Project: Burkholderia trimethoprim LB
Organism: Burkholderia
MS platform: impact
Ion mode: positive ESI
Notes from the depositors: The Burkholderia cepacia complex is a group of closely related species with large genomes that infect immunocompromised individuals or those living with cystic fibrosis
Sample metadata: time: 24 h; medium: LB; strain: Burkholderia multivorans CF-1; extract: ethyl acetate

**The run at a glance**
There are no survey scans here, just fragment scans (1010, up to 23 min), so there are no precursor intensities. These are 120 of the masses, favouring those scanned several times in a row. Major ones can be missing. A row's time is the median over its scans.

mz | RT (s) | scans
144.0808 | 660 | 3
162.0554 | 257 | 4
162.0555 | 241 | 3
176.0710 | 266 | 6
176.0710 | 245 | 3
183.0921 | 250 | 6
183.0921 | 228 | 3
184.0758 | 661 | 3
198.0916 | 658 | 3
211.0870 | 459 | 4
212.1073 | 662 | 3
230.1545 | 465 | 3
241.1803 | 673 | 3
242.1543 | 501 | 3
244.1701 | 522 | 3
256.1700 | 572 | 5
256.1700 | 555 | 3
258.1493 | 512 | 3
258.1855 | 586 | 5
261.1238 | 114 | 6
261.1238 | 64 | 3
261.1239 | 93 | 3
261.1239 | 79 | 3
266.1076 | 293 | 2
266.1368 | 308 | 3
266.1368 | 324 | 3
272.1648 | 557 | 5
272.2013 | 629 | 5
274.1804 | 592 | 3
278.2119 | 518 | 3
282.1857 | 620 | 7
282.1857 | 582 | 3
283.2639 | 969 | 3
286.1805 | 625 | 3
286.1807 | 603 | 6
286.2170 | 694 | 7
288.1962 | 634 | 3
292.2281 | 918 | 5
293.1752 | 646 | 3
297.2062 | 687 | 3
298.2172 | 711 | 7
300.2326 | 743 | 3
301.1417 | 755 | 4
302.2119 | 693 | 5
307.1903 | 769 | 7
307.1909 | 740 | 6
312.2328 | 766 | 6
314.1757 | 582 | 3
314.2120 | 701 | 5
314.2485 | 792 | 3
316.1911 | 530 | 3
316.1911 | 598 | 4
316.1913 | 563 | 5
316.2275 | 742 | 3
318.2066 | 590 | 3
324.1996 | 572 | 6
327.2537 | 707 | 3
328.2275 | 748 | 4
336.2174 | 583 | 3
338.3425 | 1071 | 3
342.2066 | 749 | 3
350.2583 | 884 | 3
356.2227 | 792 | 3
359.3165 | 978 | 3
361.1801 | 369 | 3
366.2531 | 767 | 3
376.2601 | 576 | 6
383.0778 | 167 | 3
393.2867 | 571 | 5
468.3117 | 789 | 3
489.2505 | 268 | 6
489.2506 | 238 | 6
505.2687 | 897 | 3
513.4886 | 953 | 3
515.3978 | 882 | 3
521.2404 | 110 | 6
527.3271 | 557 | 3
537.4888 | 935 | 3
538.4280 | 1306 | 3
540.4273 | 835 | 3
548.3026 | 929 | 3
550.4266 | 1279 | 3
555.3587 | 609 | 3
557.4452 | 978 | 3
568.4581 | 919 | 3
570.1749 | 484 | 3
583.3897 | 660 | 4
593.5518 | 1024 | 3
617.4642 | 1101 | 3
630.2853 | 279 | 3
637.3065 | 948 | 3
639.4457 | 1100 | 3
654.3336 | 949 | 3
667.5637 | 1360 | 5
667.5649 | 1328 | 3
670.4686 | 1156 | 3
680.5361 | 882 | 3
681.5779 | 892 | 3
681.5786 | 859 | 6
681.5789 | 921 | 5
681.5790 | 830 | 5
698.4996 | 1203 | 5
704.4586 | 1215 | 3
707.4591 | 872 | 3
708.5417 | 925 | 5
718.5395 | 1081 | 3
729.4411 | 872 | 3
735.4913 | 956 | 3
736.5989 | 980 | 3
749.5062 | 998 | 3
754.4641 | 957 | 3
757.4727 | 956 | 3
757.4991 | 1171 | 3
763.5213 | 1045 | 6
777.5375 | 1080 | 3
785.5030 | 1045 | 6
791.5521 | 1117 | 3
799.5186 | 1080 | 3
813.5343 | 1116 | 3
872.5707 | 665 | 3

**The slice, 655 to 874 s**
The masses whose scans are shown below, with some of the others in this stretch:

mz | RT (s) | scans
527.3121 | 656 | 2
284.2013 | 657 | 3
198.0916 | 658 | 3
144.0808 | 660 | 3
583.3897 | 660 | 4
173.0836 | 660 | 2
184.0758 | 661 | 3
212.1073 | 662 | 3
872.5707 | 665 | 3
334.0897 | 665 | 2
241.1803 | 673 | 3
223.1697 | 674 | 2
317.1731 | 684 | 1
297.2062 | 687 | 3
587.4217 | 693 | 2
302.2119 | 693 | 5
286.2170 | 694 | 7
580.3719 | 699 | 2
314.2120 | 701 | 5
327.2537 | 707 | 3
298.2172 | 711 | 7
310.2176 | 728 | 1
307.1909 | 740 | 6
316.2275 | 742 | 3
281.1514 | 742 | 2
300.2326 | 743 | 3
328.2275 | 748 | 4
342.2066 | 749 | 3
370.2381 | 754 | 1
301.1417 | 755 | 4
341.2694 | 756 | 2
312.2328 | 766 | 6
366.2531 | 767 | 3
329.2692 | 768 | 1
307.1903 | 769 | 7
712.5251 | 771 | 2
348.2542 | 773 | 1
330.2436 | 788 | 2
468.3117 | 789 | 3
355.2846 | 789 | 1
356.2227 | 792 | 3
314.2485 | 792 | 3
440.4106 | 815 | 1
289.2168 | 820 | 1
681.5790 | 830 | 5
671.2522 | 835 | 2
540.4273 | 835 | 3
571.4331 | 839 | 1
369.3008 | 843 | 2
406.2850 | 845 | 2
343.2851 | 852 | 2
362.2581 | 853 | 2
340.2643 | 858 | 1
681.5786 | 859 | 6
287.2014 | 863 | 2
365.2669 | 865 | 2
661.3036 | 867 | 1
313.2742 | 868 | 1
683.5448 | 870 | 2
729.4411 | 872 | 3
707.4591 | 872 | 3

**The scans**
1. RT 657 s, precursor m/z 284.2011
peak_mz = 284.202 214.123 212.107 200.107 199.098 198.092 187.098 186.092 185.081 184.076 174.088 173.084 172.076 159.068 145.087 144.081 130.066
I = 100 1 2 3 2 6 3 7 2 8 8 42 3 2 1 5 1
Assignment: The ion is C19H26NO+. Class: Quinolines and derivatives.
Peak formulas, by exact mass:
- 144.081 = C10H10N+
- 172.076 = C11H10NO+
- 173.084 = C11H11NO+•
- 184.076 = C12H10NO+
- 186.092 = C12H12NO+
- 198.092 = C13H12NO+
- 200.107 = C13H14NO+
- 212.107 = C14H14NO+
- 284.202 = C19H26NO+ precursor

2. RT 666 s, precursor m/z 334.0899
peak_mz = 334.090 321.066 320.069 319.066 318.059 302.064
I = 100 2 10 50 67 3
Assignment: Ion C20H16NO2S+, likely [M+H]+ of C20H15NO2S; structure open.
Peak formulas, by exact mass:
- 302.064 = C19H12NOS+
- 318.059 = C19H12NO2S+
- 319.066 = C19H13NO2S+•
- 334.090 = C20H16NO2S+ precursor

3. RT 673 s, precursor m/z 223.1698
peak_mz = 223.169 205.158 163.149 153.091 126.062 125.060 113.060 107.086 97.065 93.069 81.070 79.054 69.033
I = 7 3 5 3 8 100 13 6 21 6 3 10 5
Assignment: The ion is C14H23O2+.
Peak formulas, by exact mass:
- 69.033 = C4H5O+
- 79.054 = C6H7+
- 93.069 = C7H9+
- 97.065 = C6H9O+
- 107.086 = C8H11+
- 113.060 = C6H9O2+
- 125.060 = C7H9O2+
- 163.149 = C12H19+
- 223.169 = C14H23O2+ precursor

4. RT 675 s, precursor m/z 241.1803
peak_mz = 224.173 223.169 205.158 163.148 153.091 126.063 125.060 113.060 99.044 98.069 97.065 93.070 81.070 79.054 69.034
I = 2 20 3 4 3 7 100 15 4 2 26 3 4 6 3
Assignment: The ion is C14H25O3+.
Peak formulas, by exact mass:
- 79.054 = C6H7+
- 97.065 = C6H9O+
- 113.060 = C6H9O2+
- 125.060 = C7H9O2+
- 223.169 = C14H23O2+

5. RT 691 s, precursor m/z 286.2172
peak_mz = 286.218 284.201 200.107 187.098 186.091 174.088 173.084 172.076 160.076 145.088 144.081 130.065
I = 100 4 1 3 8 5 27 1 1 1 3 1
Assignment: The ion is C19H28NO+. Class: Quinolines and derivatives.
Peak formulas, by exact mass:
- 144.081 = C10H10N+
- 173.084 = C11H11NO+•
- 186.091 = C12H12NO+
- 200.107 = C13H14NO+
- 286.218 = C19H28NO+ precursor

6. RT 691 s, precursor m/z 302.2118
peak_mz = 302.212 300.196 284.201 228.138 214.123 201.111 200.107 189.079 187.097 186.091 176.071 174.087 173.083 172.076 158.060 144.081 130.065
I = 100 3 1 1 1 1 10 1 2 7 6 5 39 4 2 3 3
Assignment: C19H27NO2, [M+H]+, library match (level 2). SMILES CCCCCCCCCc1c(C)c(O)c2ccccc2[n+]1[O-] Isomers are not excluded.
Peak formulas, by exact mass:
- 130.065 = C9H8N+
- 144.081 = C10H10N+
- 158.060 = C10H8NO+
- 172.076 = C11H10NO+
- 173.083 = C11H11NO+•
- 176.071 = C10H10NO2+ (piece *c1c(C)c(O)c2ccccc2[n+]1[O-])
- 186.091 = C12H12NO+
- 200.107 = C13H14NO+
- 214.123 = C14H16NO+
- 228.138 = C15H18NO+
- 284.201 = C19H26NO+
- 302.212 = C19H28NO2+ precursor

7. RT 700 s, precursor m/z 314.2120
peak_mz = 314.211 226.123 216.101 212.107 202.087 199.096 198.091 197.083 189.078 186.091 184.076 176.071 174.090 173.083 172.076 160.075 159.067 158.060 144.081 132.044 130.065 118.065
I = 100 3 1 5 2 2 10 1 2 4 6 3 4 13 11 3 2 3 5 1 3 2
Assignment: C20H28NO2+ fits the precursor's mass; [M+H]+ of C20H27NO2. Structure not assigned.
Peak formulas, by exact mass:
- 118.065 = C8H8N+
- 130.065 = C9H8N+
- 132.044 = C8H6NO+
- 144.081 = C10H10N+
- 158.060 = C10H8NO+
- 159.067 = C10H9NO+•
- 160.075 = C10H10NO+
- 172.076 = C11H10NO+
- 173.083 = C11H11NO+•
- 176.071 = C10H10NO2+
- 184.076 = C12H10NO+
- 186.091 = C12H12NO+
- 189.078 = C11H11NO2+•
- 197.083 = C13H11NO+•
- 198.091 = C13H12NO+
- 202.087 = C12H12NO2+
- 212.107 = C14H14NO+
- 216.101 = C13H14NO2+
- 226.123 = C15H16NO+
- 314.211 = C20H28NO2+ precursor

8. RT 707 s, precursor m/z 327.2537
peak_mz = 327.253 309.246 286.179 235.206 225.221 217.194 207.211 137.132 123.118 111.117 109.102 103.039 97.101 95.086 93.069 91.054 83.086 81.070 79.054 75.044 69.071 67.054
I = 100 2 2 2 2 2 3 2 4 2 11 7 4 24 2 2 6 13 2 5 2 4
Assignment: Ion C19H35O4+, likely [M+H]+ of C19H34O4; structure open.
Peak formulas, by exact mass:
- 67.054 = C5H7+
- 69.071 = C5H9+
- 75.044 = C3H7O2+
- 79.054 = C6H7+
- 81.070 = C6H9+
- 83.086 = C6H11+
- 91.054 = C7H7+
- 93.069 = C7H9+
- 95.086 = C7H11+
- 97.101 = C7H13+
- 103.039 = C4H7O3+
- 109.102 = C8H13+
- 111.117 = C8H15+
- 137.132 = C10H17+
- 207.211 = C15H27+
- 225.221 = C15H29O+
- 235.206 = C16H27O+
- 327.253 = C19H35O4+ precursor

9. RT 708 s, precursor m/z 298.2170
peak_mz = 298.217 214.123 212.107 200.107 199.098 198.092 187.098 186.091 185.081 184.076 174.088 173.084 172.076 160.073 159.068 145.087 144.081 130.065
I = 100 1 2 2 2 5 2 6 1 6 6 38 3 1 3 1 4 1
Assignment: Ion C20H28NO+, likely [M+H]+ of C20H27NO; structure open. Class: Quinolines and derivatives.
Peak formulas, by exact mass:
- 144.081 = C10H10N+
- 172.076 = C11H10NO+
- 173.084 = C11H11NO+•
- 184.076 = C12H10NO+
- 186.091 = C12H12NO+
- 198.092 = C13H12NO+
- 200.107 = C13H14NO+
- 212.107 = C14H14NO+
- 298.217 = C20H28NO+ precursor
Ranked candidates for C20H27NO [M+H]+:
- 2-dec-2-enyl-3-methyl-1H-quinolin-4-one, CCCCCCCC=CCc1[nH]c2ccccc2c(=O)c1C (in silico), p=0.08
- 3-ethyl-2-non-2-enyl-1H-quinolin-4-one, CCCCCCC=CCc1[nH]c2ccccc2c(=O)c1CC, p=0.07
- 1,3-dimethyl-2-[(E)-non-2-enyl]quinolin-4-one, CCCCCCC=CCc1c(C)c(=O)c2ccccc2n1C, p=0.04
- other, p=0.81

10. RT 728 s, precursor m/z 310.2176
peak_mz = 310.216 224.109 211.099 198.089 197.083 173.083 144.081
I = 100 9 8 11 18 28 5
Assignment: Ion C21H28NO+, likely [M+H]+ of C21H27NO; structure open. Class: Quinolines and derivatives.
Peak formulas, by exact mass:
- 144.081 = C10H10N+
- 173.083 = C11H11NO+•
- 197.083 = C13H11NO+•
- 211.099 = C14H13NO+•
- 310.216 = C21H28NO+ precursor
Ranked candidates for C21H27NO [M+H]+:
- CCCCCCC=CC=CCc1[nH]c2ccccc2c(=O)c1C (in silico), p=0.10
- CCCCCCCC=CC=Cc1cc(=O)c2ccccc2n1C (in silico), p=0.07
- other, p=0.83

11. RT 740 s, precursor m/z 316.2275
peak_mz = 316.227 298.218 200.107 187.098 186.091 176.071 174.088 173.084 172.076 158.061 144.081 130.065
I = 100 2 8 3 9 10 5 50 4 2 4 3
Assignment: Ion C20H30NO2+, likely [M+H]+ of C20H29NO2; structure open. Class: Quinolines and derivatives.
Peak formulas, by exact mass:
- 130.065 = C9H8N+
- 144.081 = C10H10N+
- 158.061 = C10H8NO+
- 172.076 = C11H10NO+
- 173.084 = C11H11NO+•
- 176.071 = C10H10NO2+
- 186.091 = C12H12NO+
- 200.107 = C13H14NO+
- 316.227 = C20H30NO2+ precursor
Ranked candidates for C20H29NO2 [M+H]+:
- 2-decyl-1-hydroxy-3-methylquinolin-4-one, CCCCCCCCCCc1c(C)c(=O)c2ccccc2n1O, p=0.25
- 3-decyl-1-hydroxy-2-methylquinolin-4-one, CCCCCCCCCCc1c(C)n(O)c2ccccc2c1=O, p=0.07
- 1-methoxy-3-methyl-2-nonylquinolin-4-one, CCCCCCCCCc1c(C)c(=O)c2ccccc2n1OC, p=0.06
- other, p=0.62

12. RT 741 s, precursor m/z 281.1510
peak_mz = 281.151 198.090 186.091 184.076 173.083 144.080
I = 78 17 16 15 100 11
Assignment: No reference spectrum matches. Candidate ion formulas, none certain: C14H21N2O4+, score 0.08.

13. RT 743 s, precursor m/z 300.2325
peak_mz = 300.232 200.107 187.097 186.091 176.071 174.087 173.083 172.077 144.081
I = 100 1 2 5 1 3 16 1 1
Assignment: Ion C20H30NO+, likely [M+H]+ of C20H29NO; structure open. Class: Quinolines and derivatives.
Peak formulas, by exact mass:
- 144.081 = C10H10N+
- 173.083 = C11H11NO+•
- 186.091 = C12H12NO+
- 200.107 = C13H14NO+
- 300.232 = C20H30NO+ precursor
Ranked candidates for C20H29NO [M+H]+:
- 2-decyl-3-methyl-1H-quinolin-4-one, CCCCCCCCCCc1[nH]c2ccccc2c(=O)c1C (in silico), p=0.19
- 2-Undecyl-4(1H)-quinolinone, CCCCCCCCCCCc1cc(=O)c2ccccc2[nH]1, p=0.04
- CCCCCCCCCCc1cc(OC)c2ccccc2n1, p=0.04
- 2-(6,7-dimethyloctyl)-3-methyl-1H-quinolin-4-one, Cc1c(CCCCCC(C)C(C)C)[nH]c2ccccc2c1=O, p=0.04
- 1-methyl-2-n-decylquinolin-4(1h)-one, CCCCCCCCCCc1cc(=O)c2ccccc2n1C, p=0.03
- other, p=0.66

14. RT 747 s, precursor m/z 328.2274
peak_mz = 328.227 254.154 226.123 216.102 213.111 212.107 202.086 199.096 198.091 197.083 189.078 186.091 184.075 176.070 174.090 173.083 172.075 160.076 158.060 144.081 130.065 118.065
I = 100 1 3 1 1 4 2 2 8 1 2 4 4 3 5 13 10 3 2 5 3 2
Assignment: Best formula C21H29NO2 as [M+H]+; not identified further.
Peak formulas, by exact mass:
- 118.065 = C8H8N+
- 130.065 = C9H8N+
- 144.081 = C10H10N+
- 158.060 = C10H8NO+
- 160.076 = C10H10NO+
- 172.075 = C11H10NO+
- 173.083 = C11H11NO+•
- 176.070 = C10H10NO2+
- 184.075 = C12H10NO+
- 186.091 = C12H12NO+
- 189.078 = C11H11NO2+•
- 197.083 = C13H11NO+•
- 198.091 = C13H12NO+
- 202.086 = C12H12NO2+
- 212.107 = C14H14NO+
- 216.102 = C13H14NO2+
- 226.123 = C15H16NO+
- 254.154 = C17H20NO+
- 328.227 = C21H30NO2+ precursor

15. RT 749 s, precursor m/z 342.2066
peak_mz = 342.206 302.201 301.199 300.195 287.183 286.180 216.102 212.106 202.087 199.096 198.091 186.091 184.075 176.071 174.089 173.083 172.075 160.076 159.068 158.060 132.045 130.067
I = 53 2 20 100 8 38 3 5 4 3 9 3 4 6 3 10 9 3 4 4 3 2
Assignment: The ion is C21H28NO3+. Class: Quinolines and derivatives.
Peak formulas, by exact mass:
- 158.060 = C10H8NO+
- 172.075 = C11H10NO+
- 176.071 = C10H10NO2+
- 184.075 = C12H10NO+
- 198.091 = C13H12NO+
- 202.087 = C12H12NO2+
- 212.106 = C14H14NO+
- 286.180 = C18H24NO2+
- 300.195 = C19H26NO2+
- 342.206 = C21H28NO3+ precursor

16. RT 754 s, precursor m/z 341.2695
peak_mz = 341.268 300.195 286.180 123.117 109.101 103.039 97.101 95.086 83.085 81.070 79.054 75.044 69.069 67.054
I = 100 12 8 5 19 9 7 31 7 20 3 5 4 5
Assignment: The ion is C20H37O4+.
Peak formulas, by exact mass:
- 67.054 = C5H7+
- 69.069 = C5H9+
- 75.044 = C3H7O2+
- 79.054 = C6H7+
- 81.070 = C6H9+
- 83.085 = C6H11+
- 95.086 = C7H11+
- 97.101 = C7H13+
- 103.039 = C4H7O3+
- 109.101 = C8H13+
- 123.117 = C9H15+
- 341.268 = C20H37O4+ precursor
Ranked candidates for C20H38O5 [M+H-H2O]+:
- (2-formyloxy-3-hydroxypropyl) hexadecanoate, CCCCCCCCCCCCCCCC(=O)OCC(CO)OC=O, p=0.07
- (3-formyloxy-2-hydroxypropyl) hexadecanoate, CCCCCCCCCCCCCCCC(=O)OCC(O)COC=O, p=0.03
- other, p=0.90

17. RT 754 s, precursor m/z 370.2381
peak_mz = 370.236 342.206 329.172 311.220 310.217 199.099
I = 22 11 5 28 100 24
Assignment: The ion is C23H32NO3+.
Peak formulas, by exact mass:
- 199.099 = C13H13NO+•
- 310.217 = C21H28NO+
- 342.206 = C21H28NO3+
- 370.236 = C23H32NO3+ precursor
Ranked candidates for C23H31NO3 [M+H]+:
- Norgestimate, C#CC1(OC(C)=O)CCC2C3CCC4=CC(=NO)CCC4C3CCC21CC, p=0.13
- other, p=0.87

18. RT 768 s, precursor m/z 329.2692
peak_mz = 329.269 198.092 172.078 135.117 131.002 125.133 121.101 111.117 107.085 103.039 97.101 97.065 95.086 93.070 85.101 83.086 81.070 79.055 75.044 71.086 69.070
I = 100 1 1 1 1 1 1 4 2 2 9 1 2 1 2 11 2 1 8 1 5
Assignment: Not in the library, but it fragments like Avocadyne Acetate (C#CCCCCCCCCCCCC(O)CC(O)COC(C)=O) offset by +2.0157 = +H2. That gives C19H36O4 ([M+H]+). The formula is firmer than the structure.
Peak formulas, by exact mass:
- 69.070 = C5H9+
- 71.086 = C5H11+
- 79.055 = C6H7+
- 81.070 = C6H9+
- 83.086 = C6H11+
- 85.101 = C6H13+
- 93.070 = C7H9+
- 95.086 = C7H11+
- 97.065 = C6H9O+
- 97.101 = C7H13+
- 103.039 = C4H7O3+
- 107.085 = C8H11+
- 111.117 = C8H15+
- 121.101 = C9H13+
- 125.133 = C9H17+
- 135.117 = C10H15+
- 329.269 = C19H37O4+ precursor

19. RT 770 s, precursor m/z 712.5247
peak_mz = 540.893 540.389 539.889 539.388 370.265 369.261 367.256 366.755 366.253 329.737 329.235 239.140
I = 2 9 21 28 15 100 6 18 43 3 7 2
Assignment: Ion formula probably C42H70N3O6+. This ion alone may not settle the call.

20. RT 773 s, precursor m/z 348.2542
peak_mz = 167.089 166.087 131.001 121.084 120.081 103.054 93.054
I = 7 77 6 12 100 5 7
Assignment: The ion is C21H34NO3+. Class: Carboxylic acids and derivatives.
Peak formulas, by exact mass:
- 93.054 = C3H9O3+
- 103.054 = C8H7+
- 120.081 = C8H10N+
- 166.087 = C9H12NO2+

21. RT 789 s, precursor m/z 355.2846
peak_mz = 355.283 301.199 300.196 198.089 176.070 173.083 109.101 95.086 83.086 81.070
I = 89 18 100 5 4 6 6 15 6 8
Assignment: Ion formula probably C21H39O4+. The call may need more than this one scan. Some main peaks are unassigned, so the spectrum may be mixed.

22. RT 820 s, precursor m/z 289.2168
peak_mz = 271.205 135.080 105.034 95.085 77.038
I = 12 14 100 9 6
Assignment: Ion C19H29O2+, likely [M+H]+ of C19H28O2; structure open.
Peak formulas, by exact mass:
- 77.038 = C6H5+
- 95.085 = C7H11+
- 105.034 = C7H5O+
- 135.080 = C9H11O+
- 271.205 = C19H27O+
Ranked candidates for C19H28O2 [M+H]+:
- 2-methyl-1-phenyldodecane-1,3-dione, CCCCCCCCCC(=O)C(C)C(=O)c1ccccc1, p=0.10
- other, p=0.90

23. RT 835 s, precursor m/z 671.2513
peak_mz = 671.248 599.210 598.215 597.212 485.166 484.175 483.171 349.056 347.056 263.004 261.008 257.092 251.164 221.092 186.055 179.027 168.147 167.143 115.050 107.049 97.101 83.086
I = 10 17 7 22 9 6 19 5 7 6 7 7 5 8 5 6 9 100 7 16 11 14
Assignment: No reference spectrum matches. No formula scored well. By mass alone: 167.143 C11H19O+, 115.050 C4H7N2O2+, 107.049 C7H7O+, 97.101 C7H13+, 83.086 C6H11+.

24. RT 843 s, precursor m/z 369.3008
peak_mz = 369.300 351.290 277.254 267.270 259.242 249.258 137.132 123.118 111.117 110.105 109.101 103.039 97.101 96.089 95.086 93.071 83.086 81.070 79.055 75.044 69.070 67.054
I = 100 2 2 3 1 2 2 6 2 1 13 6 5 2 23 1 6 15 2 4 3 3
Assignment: The ion is C22H41O4+.
Peak formulas, by exact mass:
- 67.054 = C5H7+
- 69.070 = C5H9+
- 75.044 = C3H7O2+
- 79.055 = C6H7+
- 81.070 = C6H9+
- 83.086 = C6H11+
- 93.071 = C7H9+
- 95.086 = C7H11+
- 97.101 = C7H13+
- 103.039 = C4H7O3+
- 109.101 = C8H13+
- 111.117 = C8H15+
- 123.118 = C9H15+
- 137.132 = C10H17+
- 249.258 = C18H33+
- 259.242 = C19H31+
- 351.290 = C22H39O3+
- 369.300 = C22H41O4+ precursor

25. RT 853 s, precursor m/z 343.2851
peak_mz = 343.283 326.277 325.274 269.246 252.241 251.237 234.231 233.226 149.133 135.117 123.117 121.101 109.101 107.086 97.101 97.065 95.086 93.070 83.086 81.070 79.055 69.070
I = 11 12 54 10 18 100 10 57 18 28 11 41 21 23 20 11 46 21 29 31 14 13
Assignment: Lipid MG 17:1 (C20H38O4, [M+H]+); chains and positions are not fixed.
Peak formulas, by exact mass:
- 69.070 = C5H9+
- 79.055 = C6H7+
- 81.070 = C6H9+
- 83.086 = C6H11+
- 93.070 = C7H9+
- 95.086 = C7H11+
- 97.065 = C6H9O+
- 97.101 = C7H13+
- 107.086 = C8H11+
- 109.101 = C8H13+
- 121.101 = C9H13+
- 123.117 = C9H15+
- 135.117 = C10H15+
- 149.133 = C11H17+
- 233.226 = C17H29+
- 251.237 = C17H31O+
- 325.274 = C20H37O3+
- 343.283 = C20H39O4+ precursor

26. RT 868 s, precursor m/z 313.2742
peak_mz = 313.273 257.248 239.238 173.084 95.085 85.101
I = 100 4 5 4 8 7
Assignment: The ion is C19H37O3+.
Peak formulas, by exact mass:
- 85.101 = C6H13+
- 95.085 = C7H11+
- 239.238 = C16H31O+
- 257.248 = C16H33O2+
- 313.273 = C19H37O3+ precursor

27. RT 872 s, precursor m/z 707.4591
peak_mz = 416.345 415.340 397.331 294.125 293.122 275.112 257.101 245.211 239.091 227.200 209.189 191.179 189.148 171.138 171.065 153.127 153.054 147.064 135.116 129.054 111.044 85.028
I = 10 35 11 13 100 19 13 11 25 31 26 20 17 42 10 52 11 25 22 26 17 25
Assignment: Ion C36H67O13+, likely [M+H]+ of C36H66O13; structure open. Class: Fatty Acyls.
Peak formulas, by exact mass:
- 85.028 = C4H5O2+
- 111.044 = C6H7O2+
- 129.054 = C6H9O3+
- 135.116 = C10H15+
- 147.064 = C6H11O4+
- 153.054 = C8H9O3+
- 153.127 = C10H17O+
- 171.065 = C8H11O4+
- 171.138 = C10H19O2+
- 189.148 = C10H21O3+
- 191.179 = C14H23+
- 209.189 = C14H25O+
- 227.200 = C14H27O2+
- 239.091 = C12H15O5+
- 245.211 = C14H29O3+
- 275.112 = C12H19O7+
- 397.331 = C24H45O4+
Ranked candidates for C36H66O13 [M+H]+:
- CCCCCCCCCCCC(CC(=O)OC(CCCCCCC)CC(=O)O)OC1OC(C)C(O)C(O)C1OC1OC(C)C(O)C(O)C1O (in silico), p=0.09
- CCCCCCCCCCCC(CC(=O)O)OC(=O)CC(CCCCCCC)OC1OC(C)C(O)C(O)C1OC1OC(C)C(O)C(O)C1O (in silico), p=0.05
- other, p=0.86

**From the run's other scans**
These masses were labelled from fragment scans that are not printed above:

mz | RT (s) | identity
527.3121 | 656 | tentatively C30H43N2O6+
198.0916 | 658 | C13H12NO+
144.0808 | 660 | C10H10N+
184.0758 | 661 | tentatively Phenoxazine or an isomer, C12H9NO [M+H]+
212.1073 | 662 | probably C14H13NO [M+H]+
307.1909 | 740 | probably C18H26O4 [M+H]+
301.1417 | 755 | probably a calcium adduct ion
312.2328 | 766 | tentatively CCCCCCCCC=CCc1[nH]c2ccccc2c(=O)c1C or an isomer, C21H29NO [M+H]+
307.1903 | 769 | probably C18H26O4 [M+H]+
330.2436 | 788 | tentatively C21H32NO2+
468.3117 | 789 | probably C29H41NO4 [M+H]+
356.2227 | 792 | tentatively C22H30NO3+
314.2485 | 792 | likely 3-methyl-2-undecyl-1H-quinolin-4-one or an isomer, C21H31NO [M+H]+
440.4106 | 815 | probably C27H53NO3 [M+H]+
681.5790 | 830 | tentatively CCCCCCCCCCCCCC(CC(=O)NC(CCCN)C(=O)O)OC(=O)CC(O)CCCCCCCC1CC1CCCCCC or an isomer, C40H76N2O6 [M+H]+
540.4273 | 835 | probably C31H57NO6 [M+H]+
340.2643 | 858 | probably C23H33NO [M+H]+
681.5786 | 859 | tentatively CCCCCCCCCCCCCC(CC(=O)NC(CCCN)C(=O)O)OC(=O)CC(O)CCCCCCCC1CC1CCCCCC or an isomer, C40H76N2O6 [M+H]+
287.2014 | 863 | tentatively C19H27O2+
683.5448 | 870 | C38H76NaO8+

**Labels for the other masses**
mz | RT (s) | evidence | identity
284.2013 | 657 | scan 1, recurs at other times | C19H26NO+ (perhaps background, or a peak's tail)
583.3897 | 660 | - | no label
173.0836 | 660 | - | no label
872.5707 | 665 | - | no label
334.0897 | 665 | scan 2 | probably C20H15NO2S [M+H]+
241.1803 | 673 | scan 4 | C14H25O3+
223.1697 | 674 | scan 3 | C14H23O2+
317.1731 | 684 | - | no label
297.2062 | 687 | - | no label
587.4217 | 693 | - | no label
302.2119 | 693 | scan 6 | putatively CCCCCCCCCc1c(C)c(O)c2ccccc2[n+]1[O-], C19H27NO2 [M+H]+
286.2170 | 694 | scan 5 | C19H28NO+
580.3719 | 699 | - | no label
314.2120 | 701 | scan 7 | probably C20H27NO2 [M+H]+
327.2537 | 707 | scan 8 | probably C19H34O4 [M+H]+
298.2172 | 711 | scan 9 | probably C20H27NO [M+H]+
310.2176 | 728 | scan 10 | probably C21H27NO [M+H]+
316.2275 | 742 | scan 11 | probably C20H29NO2 [M+H]+
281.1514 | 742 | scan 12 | no label
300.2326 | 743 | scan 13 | probably C20H29NO [M+H]+
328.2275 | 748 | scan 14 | probably C21H29NO2 [M+H]+
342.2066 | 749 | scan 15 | C21H28NO3+
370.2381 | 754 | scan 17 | C23H32NO3+
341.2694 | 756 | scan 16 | C20H37O4+
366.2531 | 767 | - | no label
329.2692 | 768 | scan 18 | probably C19H36O4 [M+H]+
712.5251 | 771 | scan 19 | tentatively C42H70N3O6+
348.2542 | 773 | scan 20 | C21H34NO3+
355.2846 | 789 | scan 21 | tentatively C21H39O4+ (the spectrum may be mixed)
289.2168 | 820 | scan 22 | probably C19H28O2 [M+H]+
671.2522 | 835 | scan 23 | no label
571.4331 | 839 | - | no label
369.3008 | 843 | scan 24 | C22H41O4+
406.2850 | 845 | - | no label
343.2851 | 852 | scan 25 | MG 17:1, C20H38O4 [M+H]+
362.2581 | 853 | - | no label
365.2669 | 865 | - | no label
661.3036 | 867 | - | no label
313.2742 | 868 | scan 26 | C19H37O3+
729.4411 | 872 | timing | probably [M+Na]+ of the molecule that gives 707.4591 (C36H66O13)
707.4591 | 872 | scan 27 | probably C36H66O13 [M+H]+

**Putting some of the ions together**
- At 872 s, 2 masses probably come from one molecule, C36H66O13: 707.4591 [M+H]+ and 729.4411 [M+Na]+.